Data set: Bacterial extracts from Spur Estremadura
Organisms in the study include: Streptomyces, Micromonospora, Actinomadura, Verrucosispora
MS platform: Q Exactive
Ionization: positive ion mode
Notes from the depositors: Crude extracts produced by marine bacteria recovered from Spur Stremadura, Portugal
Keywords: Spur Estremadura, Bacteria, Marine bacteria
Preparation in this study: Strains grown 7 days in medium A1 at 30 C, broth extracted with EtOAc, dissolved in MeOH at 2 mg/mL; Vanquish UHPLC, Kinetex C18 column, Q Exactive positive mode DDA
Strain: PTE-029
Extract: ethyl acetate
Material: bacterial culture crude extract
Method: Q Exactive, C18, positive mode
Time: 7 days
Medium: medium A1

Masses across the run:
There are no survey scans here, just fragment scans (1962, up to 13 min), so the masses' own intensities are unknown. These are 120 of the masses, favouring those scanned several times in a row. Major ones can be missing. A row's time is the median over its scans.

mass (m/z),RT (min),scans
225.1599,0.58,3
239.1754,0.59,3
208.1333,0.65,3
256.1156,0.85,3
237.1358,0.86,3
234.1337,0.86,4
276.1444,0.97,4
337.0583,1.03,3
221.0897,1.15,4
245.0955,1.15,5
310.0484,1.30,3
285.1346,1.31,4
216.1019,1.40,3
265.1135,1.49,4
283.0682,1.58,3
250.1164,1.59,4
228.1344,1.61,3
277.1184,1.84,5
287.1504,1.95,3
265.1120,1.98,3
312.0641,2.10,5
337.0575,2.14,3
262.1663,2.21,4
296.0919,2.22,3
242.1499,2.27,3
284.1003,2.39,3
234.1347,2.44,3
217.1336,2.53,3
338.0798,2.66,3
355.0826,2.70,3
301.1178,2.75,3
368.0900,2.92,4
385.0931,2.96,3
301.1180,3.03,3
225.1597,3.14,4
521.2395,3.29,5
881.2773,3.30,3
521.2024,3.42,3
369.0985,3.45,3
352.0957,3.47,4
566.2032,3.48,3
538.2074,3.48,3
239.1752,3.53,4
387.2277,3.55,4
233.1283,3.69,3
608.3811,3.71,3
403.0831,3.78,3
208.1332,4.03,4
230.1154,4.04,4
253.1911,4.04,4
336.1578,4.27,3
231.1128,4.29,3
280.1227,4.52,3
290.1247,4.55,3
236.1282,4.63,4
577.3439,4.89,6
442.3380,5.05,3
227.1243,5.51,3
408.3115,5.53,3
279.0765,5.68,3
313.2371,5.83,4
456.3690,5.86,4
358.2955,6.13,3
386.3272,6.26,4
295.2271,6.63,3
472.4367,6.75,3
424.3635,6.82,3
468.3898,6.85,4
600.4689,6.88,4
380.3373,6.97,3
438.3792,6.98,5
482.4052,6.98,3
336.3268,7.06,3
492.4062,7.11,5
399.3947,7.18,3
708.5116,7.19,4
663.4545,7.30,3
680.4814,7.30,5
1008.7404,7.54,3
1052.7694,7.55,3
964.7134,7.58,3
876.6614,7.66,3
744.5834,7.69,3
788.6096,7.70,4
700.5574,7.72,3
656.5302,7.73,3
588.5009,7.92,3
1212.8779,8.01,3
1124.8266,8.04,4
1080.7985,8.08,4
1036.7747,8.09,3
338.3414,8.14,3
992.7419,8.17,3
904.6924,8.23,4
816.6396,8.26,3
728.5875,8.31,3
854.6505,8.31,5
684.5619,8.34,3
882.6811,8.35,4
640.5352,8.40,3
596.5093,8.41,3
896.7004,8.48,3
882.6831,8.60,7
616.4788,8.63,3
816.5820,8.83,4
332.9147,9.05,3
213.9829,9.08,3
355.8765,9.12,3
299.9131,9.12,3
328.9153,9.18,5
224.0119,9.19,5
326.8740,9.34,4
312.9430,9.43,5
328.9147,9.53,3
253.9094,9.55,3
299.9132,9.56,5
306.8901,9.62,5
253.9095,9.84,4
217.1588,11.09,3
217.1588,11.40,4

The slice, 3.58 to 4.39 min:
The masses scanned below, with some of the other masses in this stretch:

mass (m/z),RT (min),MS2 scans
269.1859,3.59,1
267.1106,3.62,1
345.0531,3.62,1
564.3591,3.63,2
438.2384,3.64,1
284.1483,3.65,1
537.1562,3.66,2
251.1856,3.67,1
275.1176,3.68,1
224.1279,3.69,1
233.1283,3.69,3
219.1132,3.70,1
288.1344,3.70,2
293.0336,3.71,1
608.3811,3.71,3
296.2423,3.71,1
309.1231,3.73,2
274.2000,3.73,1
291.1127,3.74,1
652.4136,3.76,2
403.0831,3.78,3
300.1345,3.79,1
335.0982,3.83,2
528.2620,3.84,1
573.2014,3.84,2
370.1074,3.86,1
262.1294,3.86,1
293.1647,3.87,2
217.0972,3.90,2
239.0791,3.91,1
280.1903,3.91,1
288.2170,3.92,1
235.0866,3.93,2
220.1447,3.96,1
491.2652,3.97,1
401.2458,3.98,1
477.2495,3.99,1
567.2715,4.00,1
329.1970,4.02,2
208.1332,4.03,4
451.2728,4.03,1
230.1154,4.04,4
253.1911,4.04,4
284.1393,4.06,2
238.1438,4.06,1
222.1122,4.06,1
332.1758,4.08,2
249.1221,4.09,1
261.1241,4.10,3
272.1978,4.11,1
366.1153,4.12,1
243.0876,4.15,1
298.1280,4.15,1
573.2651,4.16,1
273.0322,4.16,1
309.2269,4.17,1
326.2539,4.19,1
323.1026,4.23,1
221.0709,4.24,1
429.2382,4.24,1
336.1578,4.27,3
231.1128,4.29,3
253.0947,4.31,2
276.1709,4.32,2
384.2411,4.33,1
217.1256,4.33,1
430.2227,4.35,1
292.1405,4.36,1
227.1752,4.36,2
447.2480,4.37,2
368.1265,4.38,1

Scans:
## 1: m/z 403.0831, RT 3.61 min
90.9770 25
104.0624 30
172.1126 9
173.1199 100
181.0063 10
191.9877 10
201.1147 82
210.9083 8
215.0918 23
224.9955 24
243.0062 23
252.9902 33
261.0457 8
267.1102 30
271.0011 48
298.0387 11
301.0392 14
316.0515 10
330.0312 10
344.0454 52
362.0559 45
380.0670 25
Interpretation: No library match. Ranked ion formulas (unconfirmed): C14H20N4O6PS+ 0.21. Fragments with one fitting formula: 172.1126 C12H14N+.

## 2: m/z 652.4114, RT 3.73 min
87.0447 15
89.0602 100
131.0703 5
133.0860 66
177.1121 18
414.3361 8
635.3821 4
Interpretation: Tentative: HO-PEG14-OH (C28H58O15, [M+NH4]+), OCCOCCOCCOCCOCCOCCOCCOCCOCCOCCOCCOCCOCCOCCO, or a close isomer.
Fragment ions: 87.0447 = C4H7O2+ | 89.0602 = C4H9O2+ | 131.0703 = C6H11O3+ | 133.0860 = C6H13O3+ | 177.1121 = C8H17O4+

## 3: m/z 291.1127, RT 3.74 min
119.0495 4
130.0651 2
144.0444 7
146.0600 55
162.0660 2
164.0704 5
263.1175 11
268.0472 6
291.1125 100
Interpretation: Ion formula C18H15N2O2+; adduct and structure open.
Fragment ions: 119.0495 = C8H7O+ | 130.0651 = C9H8N+ | 144.0444 = C9H6NO+ | 146.0600 = C9H8NO+ | 164.0704 = C9H10NO2+ | 263.1175 = C17H15N2O+ (loss of CO) | 291.1125 = precursor

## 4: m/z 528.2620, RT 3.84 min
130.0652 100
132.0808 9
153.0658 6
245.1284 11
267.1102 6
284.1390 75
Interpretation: Ion formula C30H34N5O4+; adduct and structure open. Class: Carboxylic acids and derivatives.
Fragment ions: 130.0652 = C9H8N+ | 132.0808 = C9H10N+ | 153.0658 = C7H9N2O2+ | 245.1284 = C14H17N2O2+ | 267.1102 = C11H15N4O4+ | 284.1390 = C16H18N3O2+

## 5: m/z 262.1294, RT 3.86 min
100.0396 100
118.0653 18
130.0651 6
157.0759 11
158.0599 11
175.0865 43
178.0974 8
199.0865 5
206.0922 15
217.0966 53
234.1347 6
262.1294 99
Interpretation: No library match. Ranked ion formulas (unconfirmed): C12H16N5O2+ 0.82. If right, neutral C12H15N5O2, [M+H]+. If C12H16N5O2+: assigned product ions: 234.1347 C11H16N5O+, 206.0922 C10H12N3O2+, 178.0974 C9H12N3O+, 175.0865 C10H11N2O+, 158.0599 C10H8NO+, 157.0759 C10H9N2+, 130.0651 C9H8N+, 118.0653 C8H8N+, 100.0396 C4H6NO2+.

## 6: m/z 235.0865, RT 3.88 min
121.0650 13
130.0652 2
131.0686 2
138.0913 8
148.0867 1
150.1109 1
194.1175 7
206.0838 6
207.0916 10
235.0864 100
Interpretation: Ion formula probably C15H11N2O+.

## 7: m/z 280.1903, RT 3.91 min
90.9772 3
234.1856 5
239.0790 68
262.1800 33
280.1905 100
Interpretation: Ion formula probably C16H26NO3+.

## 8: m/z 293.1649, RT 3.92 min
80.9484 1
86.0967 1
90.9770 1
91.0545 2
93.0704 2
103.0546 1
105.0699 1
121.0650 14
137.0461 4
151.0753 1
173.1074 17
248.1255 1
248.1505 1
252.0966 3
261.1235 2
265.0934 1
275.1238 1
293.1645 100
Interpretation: Ion formula C19H21N2O+; adduct and structure open.
Fragment ions: 86.0967 = C5H12N+ | 91.0545 = C7H7+ | 93.0704 = C7H9+ | 103.0546 = C8H7+ | 105.0699 = C8H9+ | 121.0650 = C8H9O+ | 173.1074 = C11H13N2+ | 293.1645 = precursor

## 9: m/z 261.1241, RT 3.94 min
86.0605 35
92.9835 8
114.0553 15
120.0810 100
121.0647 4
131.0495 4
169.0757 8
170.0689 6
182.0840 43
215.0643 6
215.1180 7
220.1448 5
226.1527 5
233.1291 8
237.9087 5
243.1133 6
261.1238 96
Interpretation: Ion C14H17N2O3+, likely [M+H]+ of C14H16N2O3; structure open.
Structure candidates for C14H16N2O3 [M+H]+, most likely first: cyclo(Phe-4-Hyp), O=C1C(Cc2ccccc2)N=C(O)C2CC(O)CN12 38% | cyclo(-L-Phe-D-6-Hyp), O=C1C(Cc2ccccc2)N=C(O)C2(O)CCCN12 27% | 3S-hydroxylcyclo(S-Pro-S-Phe), O=C1NC(Cc2ccccc2)C(=O)N2C(O)CCC12 6% | none of these 29%
Fragment ions: 86.0605 = C4H8NO+ | 114.0553 = C5H8NO2+ | 120.0810 = C8H10N+ | 121.0647 = C8H9O+ | 131.0495 = C9H7O+ | 169.0757 = C11H9N2+ (loss of C3H8O3) | 182.0840 = C12H10N2+• | 215.1180 = C13H15N2O+ (loss of CH2O2) | 233.1291 = C13H17N2O2+ (loss of CO) | 243.1133 = C14H15N2O2+ (loss of H2O) | 261.1238 = precursor

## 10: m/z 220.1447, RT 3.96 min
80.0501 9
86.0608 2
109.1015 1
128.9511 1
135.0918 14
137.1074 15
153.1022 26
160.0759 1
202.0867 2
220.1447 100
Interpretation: Ion formula probably C12H18N3O+.
Fragment ions: 80.0501 = C5H6N+ | 86.0608 = C4H8NO+ | 109.1015 = C8H13+ | 135.0918 = C8H11N2+ (loss of C4H7NO) | 137.1074 = C8H13N2+ (loss of C4H5NO) | 153.1022 = C8H13N2O+ (loss of C4H5N) | 160.0759 = C10H10NO+ (loss of C2H8N2) | 220.1447 = precursor

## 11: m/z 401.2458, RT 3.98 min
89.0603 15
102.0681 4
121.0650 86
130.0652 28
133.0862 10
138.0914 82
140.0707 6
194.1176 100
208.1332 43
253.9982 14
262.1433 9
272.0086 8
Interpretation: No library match. Ranked ion formulas (unconfirmed): C20H37N2O4S+ 0.14. Fragments with one fitting formula: 140.0707 C7H10NO2+, 133.0862 C6H13O3+, 130.0652 C9H8N+, 121.0650 C8H9O+, 89.0603 C4H9O2+. Commonly read as 130.0652 (indole methylene), 89.0603 (polyethylene glycol unit), though other structures fit.

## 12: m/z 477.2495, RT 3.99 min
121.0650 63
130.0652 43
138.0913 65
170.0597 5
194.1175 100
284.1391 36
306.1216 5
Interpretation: Ion C27H33N4O4+, likely [M+H]+ of C27H32N4O4; structure open.
Structure candidates for C27H32N4O4 [M+H]+, most likely first: COc1cc2c(cc1OC)CN(C(=O)CC1CCNCC1Cc1cc(-c3ccccn3)on1)CC2 34% | none of these 66%
Fragment ions: 121.0650 = C8H9O+ | 130.0652 = C9H8N+ | 138.0913 = C8H12NO+ | 170.0597 = C11H8NO+ | 194.1175 = C11H16NO2+ | 284.1391 = C16H18N3O2+

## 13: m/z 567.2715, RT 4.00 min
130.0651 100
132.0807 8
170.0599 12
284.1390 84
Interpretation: Ion formula C32H35N6O4+; adduct and structure open. Class: Carboxylic acids and derivatives.
Fragment ions: 130.0651 = C9H8N+ | 132.0807 = C9H10N+ | 170.0599 = C11H8NO+ | 284.1390 = C16H18N3O2+

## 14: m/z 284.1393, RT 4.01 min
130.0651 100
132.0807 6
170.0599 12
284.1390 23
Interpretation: Putatively cyclo(L-Trp-L-Pro) (C16H17N3O2, [M+H]+): O=C1NC(Cc2c[nH]c3ccccc23)C(=O)N2CCCC12.
Fragment ions: 130.0651 = C9H8N+ indolylmethyl (quinolinium) | 132.0807 = C9H10N+ from *Cc1c[nH]c2ccccc12 | 170.0599 = C11H8NO+ | 284.1390 = precursor

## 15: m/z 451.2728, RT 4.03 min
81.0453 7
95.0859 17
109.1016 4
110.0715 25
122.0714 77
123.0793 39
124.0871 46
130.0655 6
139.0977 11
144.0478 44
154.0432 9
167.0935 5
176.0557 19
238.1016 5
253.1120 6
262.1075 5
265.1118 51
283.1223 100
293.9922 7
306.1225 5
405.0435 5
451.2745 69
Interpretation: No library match. No confident formula. Fragments with one fitting formula: 139.0977 C6H11N4+, 130.0655 C9H8N+, 95.0859 C7H11+, 81.0453 C4H5N2+.

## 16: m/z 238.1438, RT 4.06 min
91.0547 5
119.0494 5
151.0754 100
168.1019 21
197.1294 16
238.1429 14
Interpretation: Ion C13H20NO3+, likely [M+H]+ of C13H19NO3; structure open.
Structure candidates for C13H19NO3 [M+H]+, most likely first: CCCC(=O)NCCc1ccc(O)c(OC)c1 (in silico) 14% | COc1cc(CCNC(=O)C(C)C)ccc1O (in silico) 5% | none of these 81%
Fragment ions: 91.0547 = C7H7+ | 119.0494 = C8H7O+ | 151.0754 = C9H11O2+ (loss of C4H9NO) | 168.1019 = C9H14NO2+ (loss of C4H6O) | 238.1429 = precursor

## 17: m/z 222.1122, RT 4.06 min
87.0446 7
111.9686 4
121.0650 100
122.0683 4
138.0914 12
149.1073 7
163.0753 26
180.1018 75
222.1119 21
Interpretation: Ion formula C12H16NO3+; adduct and structure open.
Fragment ions: 87.0446 = C4H7O2+ | 121.0650 = C8H9O+ | 138.0914 = C8H12NO+ (loss of C4H4O2) | 163.0753 = C10H11O2+ (loss of C2H5NO) | 180.1018 = C10H14NO2+ (loss of C2H2O) | 222.1119 = precursor

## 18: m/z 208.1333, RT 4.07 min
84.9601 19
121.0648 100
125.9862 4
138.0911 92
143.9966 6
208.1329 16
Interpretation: Ion formula C12H18NO2+; adduct and structure open. Class: Phenols.
Fragment ions: 121.0648 = C8H9O+ (loss of C4H9NO) | 138.0911 = C8H12NO+ (loss of C4H6O) | 208.1329 = precursor

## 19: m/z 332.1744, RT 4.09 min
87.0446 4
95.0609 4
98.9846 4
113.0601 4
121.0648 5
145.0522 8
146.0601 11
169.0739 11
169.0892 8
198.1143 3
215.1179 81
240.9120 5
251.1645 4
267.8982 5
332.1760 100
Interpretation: Ion formula probably C21H22N3O+.
Fragment ions: 95.0609 = C5H7N2+ | 121.0648 = C8H9O+ | 146.0601 = C9H8NO+ | 215.1179 = C13H15N2O+ | 332.1760 = precursor

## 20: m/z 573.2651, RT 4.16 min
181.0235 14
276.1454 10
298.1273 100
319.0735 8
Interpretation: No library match. Ranked ion formulas (unconfirmed): C26H41N2O12+ 0.14.

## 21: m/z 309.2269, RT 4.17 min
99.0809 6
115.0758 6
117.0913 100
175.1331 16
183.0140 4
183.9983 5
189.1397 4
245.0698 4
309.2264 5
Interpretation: Ion C15H33O6+, likely [M+H]+ of C15H32O6; structure open. Class: Organooxygen compounds.
Structure candidates for C15H32O6 [M+H]+, most likely first: PPG (5), CC(O)COC(C)COC(C)COC(C)COC(C)CO 19% | OCCCOCCCOCCCOCCCOCCCO 10% | CC(O)COCC(C)OC(C)COCC(C)OC(C)CO 8% | CC(O)COC(C)COCC(C)OCC(C)OCC(C)O 5% | CC(O)COCC(C)OCC(C)OCC(C)OCC(C)O (in silico) 3% | none of these 55%
Fragment ions: 99.0809 = C6H11O+ | 115.0758 = C6H11O2+ | 117.0913 = C6H13O2+ | 175.1331 = C9H19O3+ | 309.2264 = precursor

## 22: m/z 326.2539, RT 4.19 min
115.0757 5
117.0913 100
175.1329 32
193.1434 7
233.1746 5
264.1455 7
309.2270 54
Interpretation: Elutes with scan 21, and the two masses fit one molecule, C15H32O6, as [M+H]+ there and [M+NH4]+ here. Tentatively PPG (5), CC(O)COC(C)COC(C)COC(C)COC(C)CO or a related isomer (C15H32O6, [M+NH4]+). Class: Organooxygen compounds.
Structure candidates for C15H32O6 [M+NH4]+, most likely first: PPG (5), CC(O)COC(C)COC(C)COC(C)COC(C)CO 33% | OCCCOCCCOCCCOCCCOCCCO 22% | CC(O)COCC(C)OCC(C)OCC(C)OCC(C)O (in silico) 6% | CC(O)COC(C)COCC(C)OCC(C)OCC(C)O 4% | CC(O)COCC(C)OC(C)COCC(C)OC(C)CO 3% | none of these 32%
Fragment ions: 115.0757 = C6H11O2+ | 117.0913 = C6H13O2+ | 175.1329 = C9H19O3+ | 193.1434 = C9H21O4+ | 233.1746 = C12H25O4+ | 309.2270 = C15H33O6+ (loss of NH3)

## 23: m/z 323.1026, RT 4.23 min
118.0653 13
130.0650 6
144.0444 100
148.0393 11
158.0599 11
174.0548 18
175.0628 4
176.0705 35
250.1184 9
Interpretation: Ion formula C18H15N2O4+; adduct and structure open.
Fragment ions: 118.0653 = C8H8N+ | 130.0650 = C9H8N+ | 144.0444 = C9H6NO+ | 148.0393 = C8H6NO2+ | 158.0599 = C10H8NO+ | 174.0548 = C10H8NO2+ | 176.0705 = C10H10NO2+

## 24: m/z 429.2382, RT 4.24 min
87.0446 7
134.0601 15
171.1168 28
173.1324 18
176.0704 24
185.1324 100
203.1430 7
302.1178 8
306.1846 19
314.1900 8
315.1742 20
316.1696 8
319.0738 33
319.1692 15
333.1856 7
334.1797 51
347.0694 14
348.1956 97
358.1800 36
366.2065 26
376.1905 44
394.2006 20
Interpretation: Ion C24H33N2O5+, likely [M+NH4]+ of C24H29NO5; structure open.
Structure candidates for C24H29NO5 [M+NH4]+, most likely first: CC12CC(O)C3C(C4CC5(C#N)C(C(=O)CCC35C)C4=O)C1CCC21CCC(=O)O1 44% | CC12CC(O)C3C(CC4C(=O)C5C(=O)CCC3(C)C45C#N)C1CCC21CCC(=O)O1 23% | none of these 33%
Fragment ions: 87.0446 = C4H7O2+ | 134.0601 = C8H8NO+ | 171.1168 = C13H15+ | 173.1324 = C13H17+ | 176.0704 = C10H10NO2+ | 185.1324 = C14H17+ | 203.1430 = C14H19O+ | 306.1846 = C21H24NO+ | 314.1900 = C23H24N+ | 315.1742 = C23H23O+ | 316.1696 = C22H22NO+ | 319.1692 = C22H23O2+ | 333.1856 = C23H25O2+ | 334.1797 = C22H24NO2+ | 348.1956 = C23H26NO2+ | 358.1800 = C24H24NO2+ | 366.2065 = C23H28NO3+ (loss of CH5NO2) | 376.1905 = C24H26NO3+ (loss of 2 H2O + NH3) | 394.2006 = C24H28NO4+ (loss of H2O + NH3)

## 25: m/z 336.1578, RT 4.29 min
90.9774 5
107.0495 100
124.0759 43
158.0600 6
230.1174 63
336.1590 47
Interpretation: Ion C21H22NO3+, likely [M+H]+ of C21H21NO3; structure open.
Structure candidates for C21H21NO3 [M+H]+, most likely first: 2-[[bis[(2-hydroxyphenyl)methyl]amino]methyl]phenol, Oc1ccccc1CN(Cc1ccccc1O)Cc1ccccc1O 47% | none of these 53%
Fragment ions: 107.0495 = C7H7O+ | 124.0759 = C7H10NO+ | 158.0600 = C10H8NO+ | 230.1174 = C14H16NO2+ | 336.1590 = precursor

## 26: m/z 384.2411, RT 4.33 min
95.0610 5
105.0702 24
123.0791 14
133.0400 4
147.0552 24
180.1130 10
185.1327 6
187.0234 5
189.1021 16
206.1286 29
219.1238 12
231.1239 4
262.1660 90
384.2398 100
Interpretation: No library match. No confident formula. Fragments with one fitting formula: 105.0702 C8H9+, 95.0610 C5H7N2+.

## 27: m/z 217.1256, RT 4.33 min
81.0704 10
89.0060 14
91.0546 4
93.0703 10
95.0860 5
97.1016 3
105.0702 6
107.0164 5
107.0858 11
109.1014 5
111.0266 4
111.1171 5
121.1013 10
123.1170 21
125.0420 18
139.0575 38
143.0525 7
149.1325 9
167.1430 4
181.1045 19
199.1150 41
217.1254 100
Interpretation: Ion formula probably C11H21O2S+.
Fragment ions: 81.0704 = C6H9+ | 89.0060 = C3H5OS+ | 91.0546 = C7H7+ | 93.0703 = C7H9+ | 95.0860 = C7H11+ | 97.1016 = C7H13+ | 105.0702 = C8H9+ | 107.0164 = C3H7O2S+ | 107.0858 = C8H11+ | 109.1014 = C8H13+ | 111.0266 = C6H7S+ | 111.1171 = C8H15+ | 121.1013 = C9H13+ | 123.1170 = C9H15+ (loss of C2H6O2S) | 139.0575 = C8H11S+ | 143.0525 = C7H11OS+ (loss of C4H10O) | 149.1325 = C11H17+ | 167.1430 = C11H19O+ (loss of H2OS) | 181.1045 = C11H17S+ (loss of 2 H2O) | 199.1150 = C11H19OS+ (loss of H2O) | 217.1254 = precursor

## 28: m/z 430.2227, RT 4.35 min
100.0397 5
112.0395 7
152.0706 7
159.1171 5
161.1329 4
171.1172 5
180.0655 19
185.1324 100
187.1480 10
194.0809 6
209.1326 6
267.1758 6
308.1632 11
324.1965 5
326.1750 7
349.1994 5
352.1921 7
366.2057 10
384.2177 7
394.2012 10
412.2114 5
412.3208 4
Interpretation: Ion C24H32NO6+, likely [M+H]+ of C24H31NO6; structure open.
Fragment ions: 100.0397 = C4H6NO2+ | 112.0395 = C5H6NO2+ | 152.0706 = C8H10NO2+ | 159.1171 = C12H15+ | 161.1329 = C12H17+ | 171.1172 = C13H15+ | 180.0655 = C9H10NO3+ | 185.1324 = C14H17+ | 187.1480 = C14H19+ | 194.0809 = C10H12NO3+ | 209.1326 = C16H17+ | 267.1758 = C19H23O+ | 308.1632 = C20H22NO2+ | 324.1965 = C21H26NO2+ | 326.1750 = C20H24NO3+ | 349.1994 = C20H29O5+ (loss of C4H3NO) | 352.1921 = C22H26NO3+ (loss of C2H6O3) | 366.2057 = C23H28NO3+ (loss of CH2O2 + H2O) | 384.2177 = C23H30NO4+ (loss of CH2O2) | 394.2012 = C24H28NO4+ (loss of 2 H2O) | 412.2114 = C24H30NO5+ (loss of H2O)

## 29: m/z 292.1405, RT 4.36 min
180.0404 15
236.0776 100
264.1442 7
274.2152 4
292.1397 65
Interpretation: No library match. No confident formula. Mass differences fit C4H8 to 236.0776.

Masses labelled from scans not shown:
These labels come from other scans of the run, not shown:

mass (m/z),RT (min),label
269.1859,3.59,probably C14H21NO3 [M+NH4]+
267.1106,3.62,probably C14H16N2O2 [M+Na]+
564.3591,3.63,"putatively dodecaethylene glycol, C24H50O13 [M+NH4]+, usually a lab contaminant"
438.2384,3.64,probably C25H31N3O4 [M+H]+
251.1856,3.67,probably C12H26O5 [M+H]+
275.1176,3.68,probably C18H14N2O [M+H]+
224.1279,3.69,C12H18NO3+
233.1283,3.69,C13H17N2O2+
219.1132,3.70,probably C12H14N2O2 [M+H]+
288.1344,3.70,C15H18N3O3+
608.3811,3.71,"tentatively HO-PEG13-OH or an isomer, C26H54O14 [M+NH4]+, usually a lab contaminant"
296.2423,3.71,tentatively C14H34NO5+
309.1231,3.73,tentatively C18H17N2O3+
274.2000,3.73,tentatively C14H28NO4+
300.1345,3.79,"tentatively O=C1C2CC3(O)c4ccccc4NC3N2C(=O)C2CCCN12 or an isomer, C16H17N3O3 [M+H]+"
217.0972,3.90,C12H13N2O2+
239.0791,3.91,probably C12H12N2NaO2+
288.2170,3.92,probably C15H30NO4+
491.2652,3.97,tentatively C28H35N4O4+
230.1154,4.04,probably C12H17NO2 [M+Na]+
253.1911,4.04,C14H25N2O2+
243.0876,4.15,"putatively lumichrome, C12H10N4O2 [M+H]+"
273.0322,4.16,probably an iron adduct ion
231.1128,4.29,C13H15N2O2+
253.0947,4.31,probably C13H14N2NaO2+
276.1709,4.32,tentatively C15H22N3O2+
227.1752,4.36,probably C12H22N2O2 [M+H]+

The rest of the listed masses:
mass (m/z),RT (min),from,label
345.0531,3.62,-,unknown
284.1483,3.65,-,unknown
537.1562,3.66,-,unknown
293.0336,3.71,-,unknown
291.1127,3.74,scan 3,C18H15N2O2+
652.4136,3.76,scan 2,"tentatively HO-PEG14-OH or an isomer, C28H58O15 [M+NH4]+, usually a lab contaminant"
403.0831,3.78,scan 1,unknown
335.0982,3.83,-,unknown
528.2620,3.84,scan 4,C30H34N5O4+
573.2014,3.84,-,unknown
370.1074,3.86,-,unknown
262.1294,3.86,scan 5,unknown
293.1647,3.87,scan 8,C19H21N2O+
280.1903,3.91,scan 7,tentatively C16H26NO3+
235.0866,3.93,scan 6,tentatively C15H11N2O+
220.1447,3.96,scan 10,tentatively C12H18N3O+
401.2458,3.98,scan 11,unknown
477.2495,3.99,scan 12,probably C27H32N4O4 [M+H]+
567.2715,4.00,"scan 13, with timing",probably [2M+H]+ of the molecule that gives 284.1393 (putatively cyclo(L-Trp-L-Pro))
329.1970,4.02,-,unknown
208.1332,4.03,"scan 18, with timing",probably [M+H]+ of the molecule that gives 230.1154 (C12H17NO2)
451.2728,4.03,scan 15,unknown
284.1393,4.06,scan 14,"putatively cyclo(L-Trp-L-Pro), C16H17N3O2 [M+H]+"
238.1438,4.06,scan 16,probably C13H19NO3 [M+H]+
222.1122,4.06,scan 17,C12H16NO3+
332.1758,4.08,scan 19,tentatively C21H22N3O+
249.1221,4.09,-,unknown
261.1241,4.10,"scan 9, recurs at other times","probably C14H16N2O3 [M+H]+ (perhaps background, or a peak's tail)"
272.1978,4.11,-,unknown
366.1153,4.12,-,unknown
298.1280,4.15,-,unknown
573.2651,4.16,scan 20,unknown
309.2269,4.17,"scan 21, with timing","probably [M+H]+ of the molecule that gives 326.2539 (tentatively PPG (5) or an isomer), usually a lab contaminant"
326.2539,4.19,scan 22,"tentatively PPG (5) or an isomer, C15H32O6 [M+NH4]+, usually a lab contaminant"
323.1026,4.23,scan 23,C18H15N2O4+
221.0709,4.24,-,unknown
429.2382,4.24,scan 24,probably C24H29NO5 [M+NH4]+
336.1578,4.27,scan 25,probably C21H21NO3 [M+H]+
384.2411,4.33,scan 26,unknown
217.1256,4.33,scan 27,tentatively C11H21O2S+
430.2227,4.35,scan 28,probably C24H31NO6 [M+H]+
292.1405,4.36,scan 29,unknown
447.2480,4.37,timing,probably [M+NH4]+ of the molecule that gives 430.2227 (C24H31NO6)
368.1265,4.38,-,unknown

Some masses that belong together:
- At 4.04 min, 2 masses probably come from one molecule, C12H17NO2: 230.1154 [M+Na]+ and 208.1332 [M+H]+.
- At 4.06 min, 2 masses probably come from one molecule, putatively cyclo(L-Trp-L-Pro) (C16H17N3O2): 284.1393 [M+H]+ and 567.2715 [2M+H]+.
- At 4.19 min, 2 masses probably come from one molecule, tentatively PPG (5) or an isomer (C15H32O6), usually a lab contaminant: 326.2539 [M+NH4]+ and 309.2269 [M+H]+.
- At 4.35 min, 2 masses probably come from one molecule, C24H31NO6: 430.2227 [M+H]+ and 447.2480 [M+NH4]+.